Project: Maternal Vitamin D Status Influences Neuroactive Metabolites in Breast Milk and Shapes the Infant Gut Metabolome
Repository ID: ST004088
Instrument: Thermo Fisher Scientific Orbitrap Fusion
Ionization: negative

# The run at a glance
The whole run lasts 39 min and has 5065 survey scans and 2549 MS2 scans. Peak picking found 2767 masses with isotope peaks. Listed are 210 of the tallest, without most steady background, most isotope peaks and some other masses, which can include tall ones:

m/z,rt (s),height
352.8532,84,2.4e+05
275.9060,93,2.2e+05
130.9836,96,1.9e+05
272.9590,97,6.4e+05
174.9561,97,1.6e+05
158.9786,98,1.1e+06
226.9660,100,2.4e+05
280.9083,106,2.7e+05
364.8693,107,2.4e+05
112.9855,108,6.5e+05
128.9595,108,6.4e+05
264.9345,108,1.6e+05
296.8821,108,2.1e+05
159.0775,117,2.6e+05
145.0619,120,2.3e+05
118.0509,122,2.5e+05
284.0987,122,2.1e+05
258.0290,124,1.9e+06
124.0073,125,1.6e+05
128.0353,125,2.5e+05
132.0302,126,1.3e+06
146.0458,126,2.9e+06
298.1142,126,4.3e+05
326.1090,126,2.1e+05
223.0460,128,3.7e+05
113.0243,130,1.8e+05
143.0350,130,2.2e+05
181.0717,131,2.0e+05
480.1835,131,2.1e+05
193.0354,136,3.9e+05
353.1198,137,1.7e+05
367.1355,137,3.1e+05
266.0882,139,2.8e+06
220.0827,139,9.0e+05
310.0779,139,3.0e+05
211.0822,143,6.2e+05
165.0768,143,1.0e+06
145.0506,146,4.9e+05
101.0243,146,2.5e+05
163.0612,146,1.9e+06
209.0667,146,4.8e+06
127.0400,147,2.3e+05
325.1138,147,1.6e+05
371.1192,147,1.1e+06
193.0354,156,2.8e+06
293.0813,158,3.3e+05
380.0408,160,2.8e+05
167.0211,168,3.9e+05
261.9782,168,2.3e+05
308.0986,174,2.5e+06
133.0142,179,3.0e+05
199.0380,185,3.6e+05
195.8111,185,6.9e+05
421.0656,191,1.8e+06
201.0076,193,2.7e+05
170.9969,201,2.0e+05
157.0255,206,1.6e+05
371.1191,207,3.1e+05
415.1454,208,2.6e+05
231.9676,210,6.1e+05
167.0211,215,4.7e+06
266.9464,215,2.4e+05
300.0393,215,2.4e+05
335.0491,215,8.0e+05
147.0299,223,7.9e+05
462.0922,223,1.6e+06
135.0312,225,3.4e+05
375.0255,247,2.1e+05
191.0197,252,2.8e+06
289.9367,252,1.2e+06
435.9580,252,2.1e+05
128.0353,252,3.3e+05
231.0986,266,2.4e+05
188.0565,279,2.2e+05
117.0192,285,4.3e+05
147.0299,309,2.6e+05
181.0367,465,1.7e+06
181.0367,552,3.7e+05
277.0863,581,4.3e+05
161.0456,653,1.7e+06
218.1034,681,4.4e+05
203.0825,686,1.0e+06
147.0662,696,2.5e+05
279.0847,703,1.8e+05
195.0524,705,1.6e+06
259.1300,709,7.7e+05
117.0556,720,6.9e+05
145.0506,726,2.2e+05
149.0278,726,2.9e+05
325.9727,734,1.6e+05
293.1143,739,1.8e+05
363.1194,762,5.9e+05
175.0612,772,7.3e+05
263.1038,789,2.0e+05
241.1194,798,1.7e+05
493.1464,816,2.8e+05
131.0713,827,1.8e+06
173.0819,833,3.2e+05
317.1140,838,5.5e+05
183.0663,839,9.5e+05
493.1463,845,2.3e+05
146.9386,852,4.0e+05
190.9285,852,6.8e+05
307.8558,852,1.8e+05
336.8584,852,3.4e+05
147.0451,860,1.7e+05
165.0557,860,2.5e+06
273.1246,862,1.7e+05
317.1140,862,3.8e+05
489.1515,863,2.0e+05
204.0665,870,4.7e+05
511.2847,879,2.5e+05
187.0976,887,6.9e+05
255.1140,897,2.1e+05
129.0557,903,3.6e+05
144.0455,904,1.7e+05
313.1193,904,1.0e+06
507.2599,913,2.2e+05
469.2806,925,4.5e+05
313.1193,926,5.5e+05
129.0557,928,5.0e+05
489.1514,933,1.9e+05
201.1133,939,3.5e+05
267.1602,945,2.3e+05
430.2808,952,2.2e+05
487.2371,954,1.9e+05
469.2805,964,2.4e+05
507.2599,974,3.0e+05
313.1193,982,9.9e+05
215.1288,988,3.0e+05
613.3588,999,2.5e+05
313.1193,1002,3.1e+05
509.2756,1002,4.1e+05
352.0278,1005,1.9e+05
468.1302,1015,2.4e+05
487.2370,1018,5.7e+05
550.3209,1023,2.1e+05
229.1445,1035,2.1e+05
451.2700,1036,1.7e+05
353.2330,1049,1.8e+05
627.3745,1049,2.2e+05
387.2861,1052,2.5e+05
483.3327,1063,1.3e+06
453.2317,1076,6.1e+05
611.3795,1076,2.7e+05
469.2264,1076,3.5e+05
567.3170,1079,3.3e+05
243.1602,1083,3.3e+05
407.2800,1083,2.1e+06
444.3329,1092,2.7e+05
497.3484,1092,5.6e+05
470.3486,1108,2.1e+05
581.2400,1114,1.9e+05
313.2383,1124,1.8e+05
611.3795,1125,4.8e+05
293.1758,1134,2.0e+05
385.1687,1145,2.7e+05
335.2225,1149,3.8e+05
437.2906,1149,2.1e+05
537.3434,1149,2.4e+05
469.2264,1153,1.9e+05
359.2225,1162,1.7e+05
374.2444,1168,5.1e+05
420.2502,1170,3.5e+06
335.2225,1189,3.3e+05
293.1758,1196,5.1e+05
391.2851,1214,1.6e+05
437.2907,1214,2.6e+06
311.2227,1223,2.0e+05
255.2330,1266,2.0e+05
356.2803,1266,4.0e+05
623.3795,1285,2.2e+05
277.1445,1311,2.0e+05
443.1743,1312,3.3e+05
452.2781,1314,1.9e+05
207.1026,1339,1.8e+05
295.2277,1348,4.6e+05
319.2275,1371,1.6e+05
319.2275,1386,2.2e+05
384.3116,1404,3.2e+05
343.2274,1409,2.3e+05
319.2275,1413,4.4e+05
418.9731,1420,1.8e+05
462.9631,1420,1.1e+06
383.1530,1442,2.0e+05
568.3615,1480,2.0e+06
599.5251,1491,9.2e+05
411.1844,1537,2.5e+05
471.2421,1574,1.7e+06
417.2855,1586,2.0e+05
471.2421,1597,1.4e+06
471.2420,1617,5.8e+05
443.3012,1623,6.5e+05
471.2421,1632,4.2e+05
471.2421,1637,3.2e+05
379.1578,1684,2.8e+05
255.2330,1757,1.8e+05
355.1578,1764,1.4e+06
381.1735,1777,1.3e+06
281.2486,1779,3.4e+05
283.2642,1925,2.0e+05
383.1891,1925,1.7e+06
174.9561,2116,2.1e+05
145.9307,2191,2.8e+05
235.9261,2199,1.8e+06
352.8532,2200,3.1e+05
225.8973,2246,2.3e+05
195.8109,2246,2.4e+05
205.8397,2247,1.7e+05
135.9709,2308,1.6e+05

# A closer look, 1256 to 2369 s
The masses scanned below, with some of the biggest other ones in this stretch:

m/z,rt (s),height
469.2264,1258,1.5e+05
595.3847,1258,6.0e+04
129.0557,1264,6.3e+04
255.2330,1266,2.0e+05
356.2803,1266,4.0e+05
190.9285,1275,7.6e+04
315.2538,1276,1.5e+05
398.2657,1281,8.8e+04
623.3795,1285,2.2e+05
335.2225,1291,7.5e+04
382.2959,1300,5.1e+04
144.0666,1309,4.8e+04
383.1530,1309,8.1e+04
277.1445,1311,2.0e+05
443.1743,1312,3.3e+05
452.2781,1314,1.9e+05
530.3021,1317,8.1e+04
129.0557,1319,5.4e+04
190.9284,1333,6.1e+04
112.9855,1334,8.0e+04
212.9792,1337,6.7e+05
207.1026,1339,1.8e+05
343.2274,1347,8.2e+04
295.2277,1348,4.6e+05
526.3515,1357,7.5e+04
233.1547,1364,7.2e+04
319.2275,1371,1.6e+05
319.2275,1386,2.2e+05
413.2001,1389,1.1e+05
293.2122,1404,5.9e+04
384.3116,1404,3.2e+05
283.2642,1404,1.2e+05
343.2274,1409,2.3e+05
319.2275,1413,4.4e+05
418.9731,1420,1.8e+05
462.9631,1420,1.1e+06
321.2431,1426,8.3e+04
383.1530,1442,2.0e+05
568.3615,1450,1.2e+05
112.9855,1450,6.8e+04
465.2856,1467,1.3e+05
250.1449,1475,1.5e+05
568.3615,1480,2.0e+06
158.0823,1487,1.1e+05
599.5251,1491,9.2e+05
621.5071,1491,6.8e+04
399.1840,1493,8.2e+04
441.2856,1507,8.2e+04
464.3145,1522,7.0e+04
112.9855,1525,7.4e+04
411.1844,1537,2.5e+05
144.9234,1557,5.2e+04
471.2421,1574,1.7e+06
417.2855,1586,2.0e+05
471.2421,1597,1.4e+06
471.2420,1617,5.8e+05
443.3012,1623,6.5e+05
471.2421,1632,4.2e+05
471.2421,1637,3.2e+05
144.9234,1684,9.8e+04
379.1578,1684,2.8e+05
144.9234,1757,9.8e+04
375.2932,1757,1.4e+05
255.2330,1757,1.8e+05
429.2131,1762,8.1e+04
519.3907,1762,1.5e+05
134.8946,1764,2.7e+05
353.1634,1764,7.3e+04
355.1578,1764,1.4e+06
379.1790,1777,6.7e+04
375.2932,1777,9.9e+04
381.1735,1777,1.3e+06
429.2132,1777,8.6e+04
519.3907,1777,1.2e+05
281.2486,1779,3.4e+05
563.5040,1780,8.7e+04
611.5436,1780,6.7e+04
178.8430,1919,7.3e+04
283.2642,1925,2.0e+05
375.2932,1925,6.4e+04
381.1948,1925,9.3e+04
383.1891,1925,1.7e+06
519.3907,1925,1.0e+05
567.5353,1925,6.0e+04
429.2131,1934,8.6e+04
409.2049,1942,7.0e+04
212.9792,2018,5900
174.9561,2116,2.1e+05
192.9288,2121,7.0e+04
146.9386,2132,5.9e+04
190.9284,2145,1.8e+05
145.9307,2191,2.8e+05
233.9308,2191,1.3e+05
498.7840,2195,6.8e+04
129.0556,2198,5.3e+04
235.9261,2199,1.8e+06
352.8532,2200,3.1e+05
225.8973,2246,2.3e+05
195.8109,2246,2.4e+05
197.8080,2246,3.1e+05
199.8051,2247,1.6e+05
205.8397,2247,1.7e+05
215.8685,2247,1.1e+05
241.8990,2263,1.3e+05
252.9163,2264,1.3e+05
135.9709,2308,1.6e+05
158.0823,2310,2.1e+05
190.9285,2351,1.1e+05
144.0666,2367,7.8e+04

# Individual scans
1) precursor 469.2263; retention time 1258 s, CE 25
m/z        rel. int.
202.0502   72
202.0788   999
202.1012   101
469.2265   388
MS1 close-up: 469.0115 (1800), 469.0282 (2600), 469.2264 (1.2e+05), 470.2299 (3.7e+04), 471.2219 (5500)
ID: Reads as magnesium adduct ion (MgC18H36N3O8Na-). Confidence 0.50.

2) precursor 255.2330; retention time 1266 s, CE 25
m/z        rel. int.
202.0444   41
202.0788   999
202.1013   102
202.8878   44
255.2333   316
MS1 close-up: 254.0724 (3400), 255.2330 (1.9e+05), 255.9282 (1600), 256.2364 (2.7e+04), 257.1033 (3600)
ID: Ion C16H31O2-, likely [M-H]- of C16H32O2; structure open. Much of the strong signal is not assigned to this ion.

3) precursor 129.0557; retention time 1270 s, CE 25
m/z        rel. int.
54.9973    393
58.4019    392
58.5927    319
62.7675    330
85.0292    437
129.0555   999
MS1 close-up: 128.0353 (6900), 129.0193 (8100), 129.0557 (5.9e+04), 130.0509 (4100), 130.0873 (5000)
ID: Composition C6H9O3-; not identified further. This scan alone may not settle the call.

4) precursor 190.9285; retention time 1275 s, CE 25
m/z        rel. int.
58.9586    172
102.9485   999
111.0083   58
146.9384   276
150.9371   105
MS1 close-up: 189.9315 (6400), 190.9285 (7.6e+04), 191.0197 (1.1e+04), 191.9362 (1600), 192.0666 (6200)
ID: Likely inorganic or metal-containing ion. Confidence 0.80.

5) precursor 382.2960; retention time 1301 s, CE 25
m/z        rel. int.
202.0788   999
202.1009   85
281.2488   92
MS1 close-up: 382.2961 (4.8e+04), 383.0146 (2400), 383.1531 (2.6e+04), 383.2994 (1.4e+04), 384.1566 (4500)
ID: Ion formula probably C22H40NO4-.

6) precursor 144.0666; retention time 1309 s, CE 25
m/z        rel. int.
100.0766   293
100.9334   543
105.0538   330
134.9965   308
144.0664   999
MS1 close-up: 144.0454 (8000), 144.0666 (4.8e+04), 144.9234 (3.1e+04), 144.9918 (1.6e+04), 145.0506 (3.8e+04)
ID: Ion C6H10NO3-, likely [M-H]- of C6H11NO3; structure open.

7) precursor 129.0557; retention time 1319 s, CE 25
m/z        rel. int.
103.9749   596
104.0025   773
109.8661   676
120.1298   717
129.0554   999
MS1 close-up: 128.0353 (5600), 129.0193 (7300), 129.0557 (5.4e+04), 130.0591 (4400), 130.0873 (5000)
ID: Composition C6H9O3-; not identified further. Much of the strong signal is not assigned to this ion.

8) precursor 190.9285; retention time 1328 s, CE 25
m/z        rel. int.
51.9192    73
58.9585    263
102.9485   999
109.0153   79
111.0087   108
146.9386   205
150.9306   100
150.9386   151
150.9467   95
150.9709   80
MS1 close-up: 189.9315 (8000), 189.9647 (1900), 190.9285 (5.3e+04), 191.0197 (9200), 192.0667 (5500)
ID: Likely inorganic or metal-containing ion. Confidence 0.80.

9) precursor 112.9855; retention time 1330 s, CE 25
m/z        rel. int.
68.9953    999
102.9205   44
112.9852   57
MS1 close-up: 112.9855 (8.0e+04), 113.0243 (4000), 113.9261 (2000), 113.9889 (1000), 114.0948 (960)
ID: Likely Trifluoroacetic acid, O=C(O)C(F)(F)F (C2HF3O2, [M-H]-). Confidence 0.77.
Candidates for C2HF3O2 [M-H]-, with the chance of each: Trifluoroacetic acid, O=C(O)C(F)(F)F 0.77 | something else 0.23
Peak formulas, by exact mass: m/z 68.9953 CF3- (CO2 lost) | m/z 112.9852 C2F3O2- (precursor)

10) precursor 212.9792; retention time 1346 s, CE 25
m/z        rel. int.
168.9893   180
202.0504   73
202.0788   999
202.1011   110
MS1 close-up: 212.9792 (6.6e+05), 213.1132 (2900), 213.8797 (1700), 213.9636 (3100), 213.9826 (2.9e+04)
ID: Composition C4F7O2-; not identified further. Much of the strong signal is not assigned to this ion.

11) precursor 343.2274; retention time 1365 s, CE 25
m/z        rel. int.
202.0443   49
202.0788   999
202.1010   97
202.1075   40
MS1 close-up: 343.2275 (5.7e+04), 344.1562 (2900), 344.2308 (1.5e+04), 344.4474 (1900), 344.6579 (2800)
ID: Tentative formulas, best first: C22H31O3- 0.38.

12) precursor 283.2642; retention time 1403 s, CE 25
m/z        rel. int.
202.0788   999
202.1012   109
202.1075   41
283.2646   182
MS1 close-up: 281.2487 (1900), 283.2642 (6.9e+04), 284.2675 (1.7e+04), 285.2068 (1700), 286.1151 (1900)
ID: Ion C18H35O2-, likely [M-H]- of C18H36O2; structure open. Much of the strong signal is not assigned to this ion.

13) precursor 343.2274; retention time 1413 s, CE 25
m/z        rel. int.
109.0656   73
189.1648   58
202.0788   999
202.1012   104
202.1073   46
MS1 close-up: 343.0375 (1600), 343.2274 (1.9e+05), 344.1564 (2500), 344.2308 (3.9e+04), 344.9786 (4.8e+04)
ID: Tentative formulas, best first: C22H31O3- 0.39.

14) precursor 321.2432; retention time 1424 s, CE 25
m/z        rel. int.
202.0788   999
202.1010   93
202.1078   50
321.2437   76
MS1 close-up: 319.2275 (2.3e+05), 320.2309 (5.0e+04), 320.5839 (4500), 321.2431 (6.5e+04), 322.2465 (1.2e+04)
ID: Ion formula probably C20H33O3-. Much of the strong signal is not assigned to this ion.

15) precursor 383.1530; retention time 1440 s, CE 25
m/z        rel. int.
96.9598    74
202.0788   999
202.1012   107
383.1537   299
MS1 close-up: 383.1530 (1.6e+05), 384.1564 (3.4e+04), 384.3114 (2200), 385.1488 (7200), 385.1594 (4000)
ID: Tentative formulas, best first: C19H27O6S- 0.29.

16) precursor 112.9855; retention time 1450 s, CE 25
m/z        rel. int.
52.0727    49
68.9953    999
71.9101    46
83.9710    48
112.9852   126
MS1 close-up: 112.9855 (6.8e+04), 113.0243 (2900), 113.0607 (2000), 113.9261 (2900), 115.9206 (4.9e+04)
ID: Tentatively Trifluoroacetic acid, O=C(O)C(F)(F)F (C2HF3O2, [M-H]-). Confidence 0.60. Likely class: Carboxylic acids and derivatives.
Candidates for C2HF3O2 [M-H]-, with the chance of each: Trifluoroacetic acid, O=C(O)C(F)(F)F 0.60 | 2,2-difluoro-2-hydroxyacetyl fluoride, O=C(F)C(O)(F)F 0.07 | 3,3,4-trifluorodioxetane, FC1OOC1(F)F 0.04 | something else 0.29
Peak formulas, by exact mass: m/z 68.9953 CF3- (CO2 lost) | m/z 112.9852 C2F3O2- (precursor)

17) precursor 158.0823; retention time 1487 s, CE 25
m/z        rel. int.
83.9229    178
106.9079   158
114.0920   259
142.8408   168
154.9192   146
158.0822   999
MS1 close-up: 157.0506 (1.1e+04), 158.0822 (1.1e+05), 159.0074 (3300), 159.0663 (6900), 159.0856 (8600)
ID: Ion C7H12NO3-, likely [M-H]- of C7H13NO3; structure open.

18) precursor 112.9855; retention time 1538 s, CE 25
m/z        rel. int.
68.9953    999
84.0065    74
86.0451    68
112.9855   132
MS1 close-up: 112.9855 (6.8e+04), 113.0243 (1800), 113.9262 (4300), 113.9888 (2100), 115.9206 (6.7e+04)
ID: Tentatively Trifluoroacetic acid, O=C(O)C(F)(F)F (C2HF3O2, [M-H]-). Confidence 0.60.
Candidates for C2HF3O2 [M-H]-, with the chance of each: Trifluoroacetic acid, O=C(O)C(F)(F)F 0.60 | 2,2-difluoro-2-hydroxyacetyl fluoride, O=C(F)C(O)(F)F 0.07 | 3,3,4-trifluorodioxetane, FC1OOC1(F)F 0.04 | something else 0.29
Peak formulas, by exact mass: m/z 68.9953 CF3- (CO2 lost) | m/z 112.9855 C2F3O2- (precursor)

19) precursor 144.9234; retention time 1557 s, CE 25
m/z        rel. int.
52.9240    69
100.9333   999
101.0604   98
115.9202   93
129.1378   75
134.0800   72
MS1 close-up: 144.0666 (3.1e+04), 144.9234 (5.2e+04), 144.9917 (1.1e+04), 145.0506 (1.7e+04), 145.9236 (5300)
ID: Likely inorganic or metal-containing ion. Confidence 0.80.

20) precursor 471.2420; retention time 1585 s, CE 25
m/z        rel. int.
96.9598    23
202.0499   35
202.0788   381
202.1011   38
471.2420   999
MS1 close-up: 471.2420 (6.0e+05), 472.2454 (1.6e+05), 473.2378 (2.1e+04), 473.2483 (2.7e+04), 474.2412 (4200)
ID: Ion formula probably C24H39O7S-. Confidence 0.50.
Candidates for C24H40O7S [M-H]-, with the chance of each: Chenodeoxycholic acid sulfate, CC(CCC(=O)O)C1CCC2C3C(OS(=O)(=O)O)CC4CC(O)CCC4(C)C3CCC12C 0.08 | deoxycholic acid 12-sulfate, CC(CCC(=O)O)C1CCC2C3CCC4CC(O)CCC4(C)C3CC(OS(=O)(=O)O)C12C 0.07 | deoxycholic acid sulfate, CC(CCC(=O)OS(=O)(=O)O)C1CCC2C3C(O)CC4CCCCC4(C)C3CC(O)C12C 0.05 | CC(CCC(=O)O)C1CCC2C3CCC4CC(OS(=O)(=O)O)CCC4(C)C3CC(O)C12C 0.03 | something else 0.77
Peak formulas, by exact mass: m/z 96.9598 HO4S- | m/z 471.2420 C24H39O7S- (precursor)

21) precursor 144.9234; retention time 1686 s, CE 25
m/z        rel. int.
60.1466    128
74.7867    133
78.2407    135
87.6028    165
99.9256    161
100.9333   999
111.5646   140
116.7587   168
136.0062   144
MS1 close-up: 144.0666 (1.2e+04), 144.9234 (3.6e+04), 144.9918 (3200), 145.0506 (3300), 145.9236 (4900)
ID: Likely inorganic or metal-containing ion. This scan alone may not settle the call. Confidence 0.78.

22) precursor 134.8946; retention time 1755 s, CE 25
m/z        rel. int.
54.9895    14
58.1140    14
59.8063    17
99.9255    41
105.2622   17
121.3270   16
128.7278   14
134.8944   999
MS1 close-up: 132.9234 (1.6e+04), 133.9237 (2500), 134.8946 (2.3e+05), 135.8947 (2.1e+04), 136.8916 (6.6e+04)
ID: Likely inorganic or metal-containing ion. This scan alone may not settle the call. Confidence 0.78.

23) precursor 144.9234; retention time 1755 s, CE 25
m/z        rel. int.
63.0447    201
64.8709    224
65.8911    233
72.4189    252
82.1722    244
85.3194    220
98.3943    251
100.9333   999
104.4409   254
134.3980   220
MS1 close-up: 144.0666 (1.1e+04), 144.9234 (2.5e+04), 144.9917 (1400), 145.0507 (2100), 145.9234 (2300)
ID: Likely inorganic or metal-containing ion. This scan alone may not settle the call. Confidence 0.78.

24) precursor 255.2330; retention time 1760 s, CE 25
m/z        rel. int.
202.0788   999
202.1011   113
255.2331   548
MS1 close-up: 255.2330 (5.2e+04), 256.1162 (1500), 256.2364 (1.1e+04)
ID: Ion C16H31O2-, likely [M-H]- of C16H32O2; structure open. Much of the strong signal is not assigned to this ion.

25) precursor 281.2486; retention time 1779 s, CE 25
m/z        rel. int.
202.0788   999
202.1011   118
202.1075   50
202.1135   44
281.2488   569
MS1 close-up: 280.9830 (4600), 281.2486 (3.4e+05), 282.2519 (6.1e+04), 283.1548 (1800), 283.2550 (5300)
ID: Composition C18H33O2-; not identified further. Much of the strong signal is not assigned to this ion.

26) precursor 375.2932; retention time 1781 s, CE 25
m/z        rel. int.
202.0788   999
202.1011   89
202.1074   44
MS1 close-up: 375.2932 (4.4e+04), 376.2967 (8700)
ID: Tentative formulas, best first: C21H43O3S- 0.26.

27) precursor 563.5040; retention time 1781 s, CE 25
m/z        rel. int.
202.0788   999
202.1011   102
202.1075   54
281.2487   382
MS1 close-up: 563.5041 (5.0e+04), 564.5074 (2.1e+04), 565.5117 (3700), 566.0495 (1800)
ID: Composition C36H67O4-; not identified further.

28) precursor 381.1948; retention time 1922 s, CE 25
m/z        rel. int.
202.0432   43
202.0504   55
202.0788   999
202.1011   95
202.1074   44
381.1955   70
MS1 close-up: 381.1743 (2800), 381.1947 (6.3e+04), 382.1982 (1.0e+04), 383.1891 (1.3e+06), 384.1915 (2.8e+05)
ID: Tentative formulas, best first: C19H30N2O4P- 0.40.

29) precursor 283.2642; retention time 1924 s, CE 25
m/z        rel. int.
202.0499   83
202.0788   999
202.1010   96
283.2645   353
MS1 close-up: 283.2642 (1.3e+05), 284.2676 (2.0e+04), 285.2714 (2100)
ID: Ion C18H35O2-, likely [M-H]- of C18H36O2; structure open. Much of the strong signal is not assigned to this ion.

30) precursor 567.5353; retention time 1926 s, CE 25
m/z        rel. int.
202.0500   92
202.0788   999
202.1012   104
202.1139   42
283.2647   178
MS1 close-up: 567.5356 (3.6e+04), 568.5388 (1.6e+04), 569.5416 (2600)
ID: Elutes with scan 29, and together they fit one molecule, C18H36O2, as [M-H]- there and [2M-H]- here. So this ion is probably C36H71O4-.

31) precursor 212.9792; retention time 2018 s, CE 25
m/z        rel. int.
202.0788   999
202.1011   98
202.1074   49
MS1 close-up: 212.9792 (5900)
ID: Composition C4F7O2-; not identified further. Much of the strong signal is not assigned to this ion.

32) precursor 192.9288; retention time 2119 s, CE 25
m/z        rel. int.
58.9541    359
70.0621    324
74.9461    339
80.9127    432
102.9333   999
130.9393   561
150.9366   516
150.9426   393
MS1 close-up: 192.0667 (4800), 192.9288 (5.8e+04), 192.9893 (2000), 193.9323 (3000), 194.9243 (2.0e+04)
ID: Likely inorganic or metal-containing ion. Confidence 0.65.

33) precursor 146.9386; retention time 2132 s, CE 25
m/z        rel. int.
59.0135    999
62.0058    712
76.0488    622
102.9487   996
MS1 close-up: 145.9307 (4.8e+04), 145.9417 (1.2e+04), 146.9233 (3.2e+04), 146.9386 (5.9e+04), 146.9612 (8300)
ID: Likely inorganic or metal-containing ion. This scan alone may not settle the call. Confidence 0.78.

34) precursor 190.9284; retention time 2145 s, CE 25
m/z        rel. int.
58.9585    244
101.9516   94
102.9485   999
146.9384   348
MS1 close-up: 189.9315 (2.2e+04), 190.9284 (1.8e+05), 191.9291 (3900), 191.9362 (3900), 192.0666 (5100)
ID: Likely inorganic or metal-containing ion. Confidence 0.80.

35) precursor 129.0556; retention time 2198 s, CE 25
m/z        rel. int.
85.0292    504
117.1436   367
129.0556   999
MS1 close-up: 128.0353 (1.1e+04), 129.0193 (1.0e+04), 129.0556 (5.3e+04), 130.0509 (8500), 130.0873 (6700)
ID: Ion C6H9O3-, likely [M-H]- of C6H10O3; structure open. This scan alone may not settle the call. Confidence 0.78.
Candidates for C6H10O3 [M-H]-, with the chance of each: 2-Oxohexanoic acid, CCCCC(=O)C(=O)O 0.31 | 4-hydroxy-2-methylidenepentanoic acid, C=C(CC(C)O)C(=O)O 0.04 | something else 0.65
Peak formulas, by exact mass: m/z 85.0292 C4H5O2- (C2H4O lost) | m/z 129.0556 C6H9O3- (precursor)

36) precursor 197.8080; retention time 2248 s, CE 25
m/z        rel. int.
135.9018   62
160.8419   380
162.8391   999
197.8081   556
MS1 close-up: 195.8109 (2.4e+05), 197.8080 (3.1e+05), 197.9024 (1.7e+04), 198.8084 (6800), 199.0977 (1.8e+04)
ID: Likely inorganic or metal-containing ion. Confidence 0.80.

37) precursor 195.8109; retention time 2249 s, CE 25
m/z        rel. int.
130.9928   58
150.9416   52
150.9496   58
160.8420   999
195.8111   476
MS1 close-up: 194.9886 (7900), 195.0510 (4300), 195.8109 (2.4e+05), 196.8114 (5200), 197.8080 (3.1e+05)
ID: Likely inorganic or metal-containing ion. Confidence 0.65.

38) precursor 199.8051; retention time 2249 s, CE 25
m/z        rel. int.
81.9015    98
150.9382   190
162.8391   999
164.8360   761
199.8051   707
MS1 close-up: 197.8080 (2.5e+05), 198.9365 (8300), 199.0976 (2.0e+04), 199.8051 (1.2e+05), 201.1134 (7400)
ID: Likely inorganic or metal-containing ion. Confidence 0.80.

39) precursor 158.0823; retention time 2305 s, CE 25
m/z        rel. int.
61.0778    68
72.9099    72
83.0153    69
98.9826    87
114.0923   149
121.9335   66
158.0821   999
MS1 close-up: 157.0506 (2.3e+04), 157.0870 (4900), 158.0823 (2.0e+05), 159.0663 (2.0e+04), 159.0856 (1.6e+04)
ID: Composition C7H12NO3-; not identified further.

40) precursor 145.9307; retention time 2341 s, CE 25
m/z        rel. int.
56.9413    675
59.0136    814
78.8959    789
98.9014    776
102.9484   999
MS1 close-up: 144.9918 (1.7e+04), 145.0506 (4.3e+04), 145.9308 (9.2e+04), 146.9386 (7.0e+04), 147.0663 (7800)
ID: Likely inorganic or metal-containing ion. Confidence 0.65.

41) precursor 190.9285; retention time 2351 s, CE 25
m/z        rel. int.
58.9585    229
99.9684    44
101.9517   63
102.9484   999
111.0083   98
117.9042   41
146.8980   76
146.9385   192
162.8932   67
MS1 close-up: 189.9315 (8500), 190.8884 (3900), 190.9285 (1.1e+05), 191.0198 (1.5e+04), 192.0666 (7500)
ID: Likely inorganic or metal-containing ion. Confidence 0.80.

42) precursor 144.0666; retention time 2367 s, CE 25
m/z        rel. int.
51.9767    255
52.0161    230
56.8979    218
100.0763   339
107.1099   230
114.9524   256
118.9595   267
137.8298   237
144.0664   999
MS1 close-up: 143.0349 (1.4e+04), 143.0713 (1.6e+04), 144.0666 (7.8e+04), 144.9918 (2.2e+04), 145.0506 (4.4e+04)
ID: Ion formula probably C6H10NO3-.

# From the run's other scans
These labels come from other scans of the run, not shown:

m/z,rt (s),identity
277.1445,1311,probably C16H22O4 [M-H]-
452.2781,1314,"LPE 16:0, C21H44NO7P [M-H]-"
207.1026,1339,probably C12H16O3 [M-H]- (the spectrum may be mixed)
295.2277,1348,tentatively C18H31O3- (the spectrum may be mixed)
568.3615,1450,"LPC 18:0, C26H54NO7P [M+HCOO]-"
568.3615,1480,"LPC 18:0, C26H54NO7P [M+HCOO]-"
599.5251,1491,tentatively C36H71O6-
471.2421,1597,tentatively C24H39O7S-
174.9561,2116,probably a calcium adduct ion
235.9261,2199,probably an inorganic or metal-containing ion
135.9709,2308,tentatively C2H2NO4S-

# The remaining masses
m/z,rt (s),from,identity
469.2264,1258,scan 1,probably a magnesium adduct ion
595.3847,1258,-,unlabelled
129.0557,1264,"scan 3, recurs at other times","probably C6H9O3- (perhaps background, or a peak's tail)"
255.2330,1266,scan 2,probably C16H32O2 [M-H]- (the spectrum may be mixed)
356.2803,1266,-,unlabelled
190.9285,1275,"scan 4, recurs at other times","probably an inorganic or metal-containing ion (perhaps background, or a peak's tail)"
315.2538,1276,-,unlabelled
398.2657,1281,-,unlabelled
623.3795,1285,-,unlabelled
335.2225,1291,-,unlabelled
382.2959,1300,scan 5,tentatively C22H40NO4-
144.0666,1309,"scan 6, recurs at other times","probably C6H11NO3 [M-H]- (perhaps background, or a peak's tail)"
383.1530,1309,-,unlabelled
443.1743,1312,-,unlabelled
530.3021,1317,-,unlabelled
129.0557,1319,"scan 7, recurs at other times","probably C6H9O3- (the spectrum may be mixed) (perhaps background, or a peak's tail)"
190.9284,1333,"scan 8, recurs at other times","probably an inorganic or metal-containing ion (perhaps background, or a peak's tail)"
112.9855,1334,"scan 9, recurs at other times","likely Trifluoroacetic acid, C2HF3O2 [M-H]-, usually a lab contaminant (perhaps background, or a peak's tail)"
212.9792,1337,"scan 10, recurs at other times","probably C4F7O2- (the spectrum may be mixed) (perhaps background, or a peak's tail)"
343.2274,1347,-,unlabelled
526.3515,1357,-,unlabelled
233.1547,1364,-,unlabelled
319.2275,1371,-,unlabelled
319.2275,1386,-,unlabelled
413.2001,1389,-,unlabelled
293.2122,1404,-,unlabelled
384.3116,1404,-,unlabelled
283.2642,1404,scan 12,probably C18H36O2 [M-H]- (the spectrum may be mixed)
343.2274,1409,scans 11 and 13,unlabelled
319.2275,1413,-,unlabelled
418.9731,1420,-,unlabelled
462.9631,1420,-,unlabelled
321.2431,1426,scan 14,tentatively C20H33O3- (the spectrum may be mixed)
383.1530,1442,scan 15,unlabelled
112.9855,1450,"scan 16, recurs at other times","tentatively Trifluoroacetic acid, C2HF3O2 [M-H]-, usually a lab contaminant (perhaps background, or a peak's tail)"
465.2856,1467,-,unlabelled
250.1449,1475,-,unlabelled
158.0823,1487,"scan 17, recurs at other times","probably C7H13NO3 [M-H]- (perhaps background, or a peak's tail)"
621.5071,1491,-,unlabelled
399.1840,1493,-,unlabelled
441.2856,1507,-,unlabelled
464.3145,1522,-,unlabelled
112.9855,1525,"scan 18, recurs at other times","tentatively Trifluoroacetic acid, C2HF3O2 [M-H]-, usually a lab contaminant (perhaps background, or a peak's tail)"
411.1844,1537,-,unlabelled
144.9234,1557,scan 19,probably an inorganic or metal-containing ion
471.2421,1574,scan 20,tentatively C24H39O7S-
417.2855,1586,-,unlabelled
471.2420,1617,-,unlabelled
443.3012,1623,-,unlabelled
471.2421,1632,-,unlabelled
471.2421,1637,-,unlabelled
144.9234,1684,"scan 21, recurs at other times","probably an inorganic or metal-containing ion (perhaps background, or a peak's tail)"
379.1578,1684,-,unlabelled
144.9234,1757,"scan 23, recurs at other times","probably an inorganic or metal-containing ion (perhaps background, or a peak's tail)"
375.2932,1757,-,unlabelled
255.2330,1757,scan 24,probably C16H32O2 [M-H]- (the spectrum may be mixed)
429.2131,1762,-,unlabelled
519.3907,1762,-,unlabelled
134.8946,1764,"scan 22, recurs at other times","probably an inorganic or metal-containing ion (perhaps background, or a peak's tail)"
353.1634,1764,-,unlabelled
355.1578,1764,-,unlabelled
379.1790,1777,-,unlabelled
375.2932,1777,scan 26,unlabelled
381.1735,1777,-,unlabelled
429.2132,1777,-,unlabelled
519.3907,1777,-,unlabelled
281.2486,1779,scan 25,probably C18H33O2- (the spectrum may be mixed)
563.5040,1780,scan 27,probably C36H67O4-
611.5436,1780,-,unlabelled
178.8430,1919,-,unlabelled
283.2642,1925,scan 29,probably C18H36O2 [M-H]- (the spectrum may be mixed)
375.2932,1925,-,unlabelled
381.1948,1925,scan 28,unlabelled
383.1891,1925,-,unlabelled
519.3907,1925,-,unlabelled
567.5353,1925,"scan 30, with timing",probably [2M-H]- of the molecule that gives 283.2642 (C18H36O2)
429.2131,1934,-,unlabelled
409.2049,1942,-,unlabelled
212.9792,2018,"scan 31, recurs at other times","probably C4F7O2- (the spectrum may be mixed) (perhaps background, or a peak's tail)"
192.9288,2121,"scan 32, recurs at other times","probably an inorganic or metal-containing ion (perhaps background, or a peak's tail)"
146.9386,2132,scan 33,probably an inorganic or metal-containing ion
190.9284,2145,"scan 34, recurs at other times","probably an inorganic or metal-containing ion (perhaps background, or a peak's tail)"
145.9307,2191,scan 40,probably an inorganic or metal-containing ion
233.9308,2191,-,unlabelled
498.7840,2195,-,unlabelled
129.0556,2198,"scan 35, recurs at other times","probably C6H10O3 [M-H]- (perhaps background, or a peak's tail)"
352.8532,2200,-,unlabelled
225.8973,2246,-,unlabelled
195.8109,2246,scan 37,probably an inorganic or metal-containing ion
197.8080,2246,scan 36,probably an inorganic or metal-containing ion
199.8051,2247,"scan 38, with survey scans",probably an isotope peak of 197.8080
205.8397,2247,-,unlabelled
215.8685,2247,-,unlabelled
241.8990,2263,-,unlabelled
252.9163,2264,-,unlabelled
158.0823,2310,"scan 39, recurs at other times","probably C7H12NO3- (perhaps background, or a peak's tail)"
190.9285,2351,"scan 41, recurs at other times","probably an inorganic or metal-containing ion (perhaps background, or a peak's tail)"
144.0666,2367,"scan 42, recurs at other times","tentatively C6H10NO3- (perhaps background, or a peak's tail)"

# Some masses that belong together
- At 1925 s, 2 masses probably come from one molecule, C18H36O2: 283.2642 [M-H]- and 567.5353 [2M-H]-.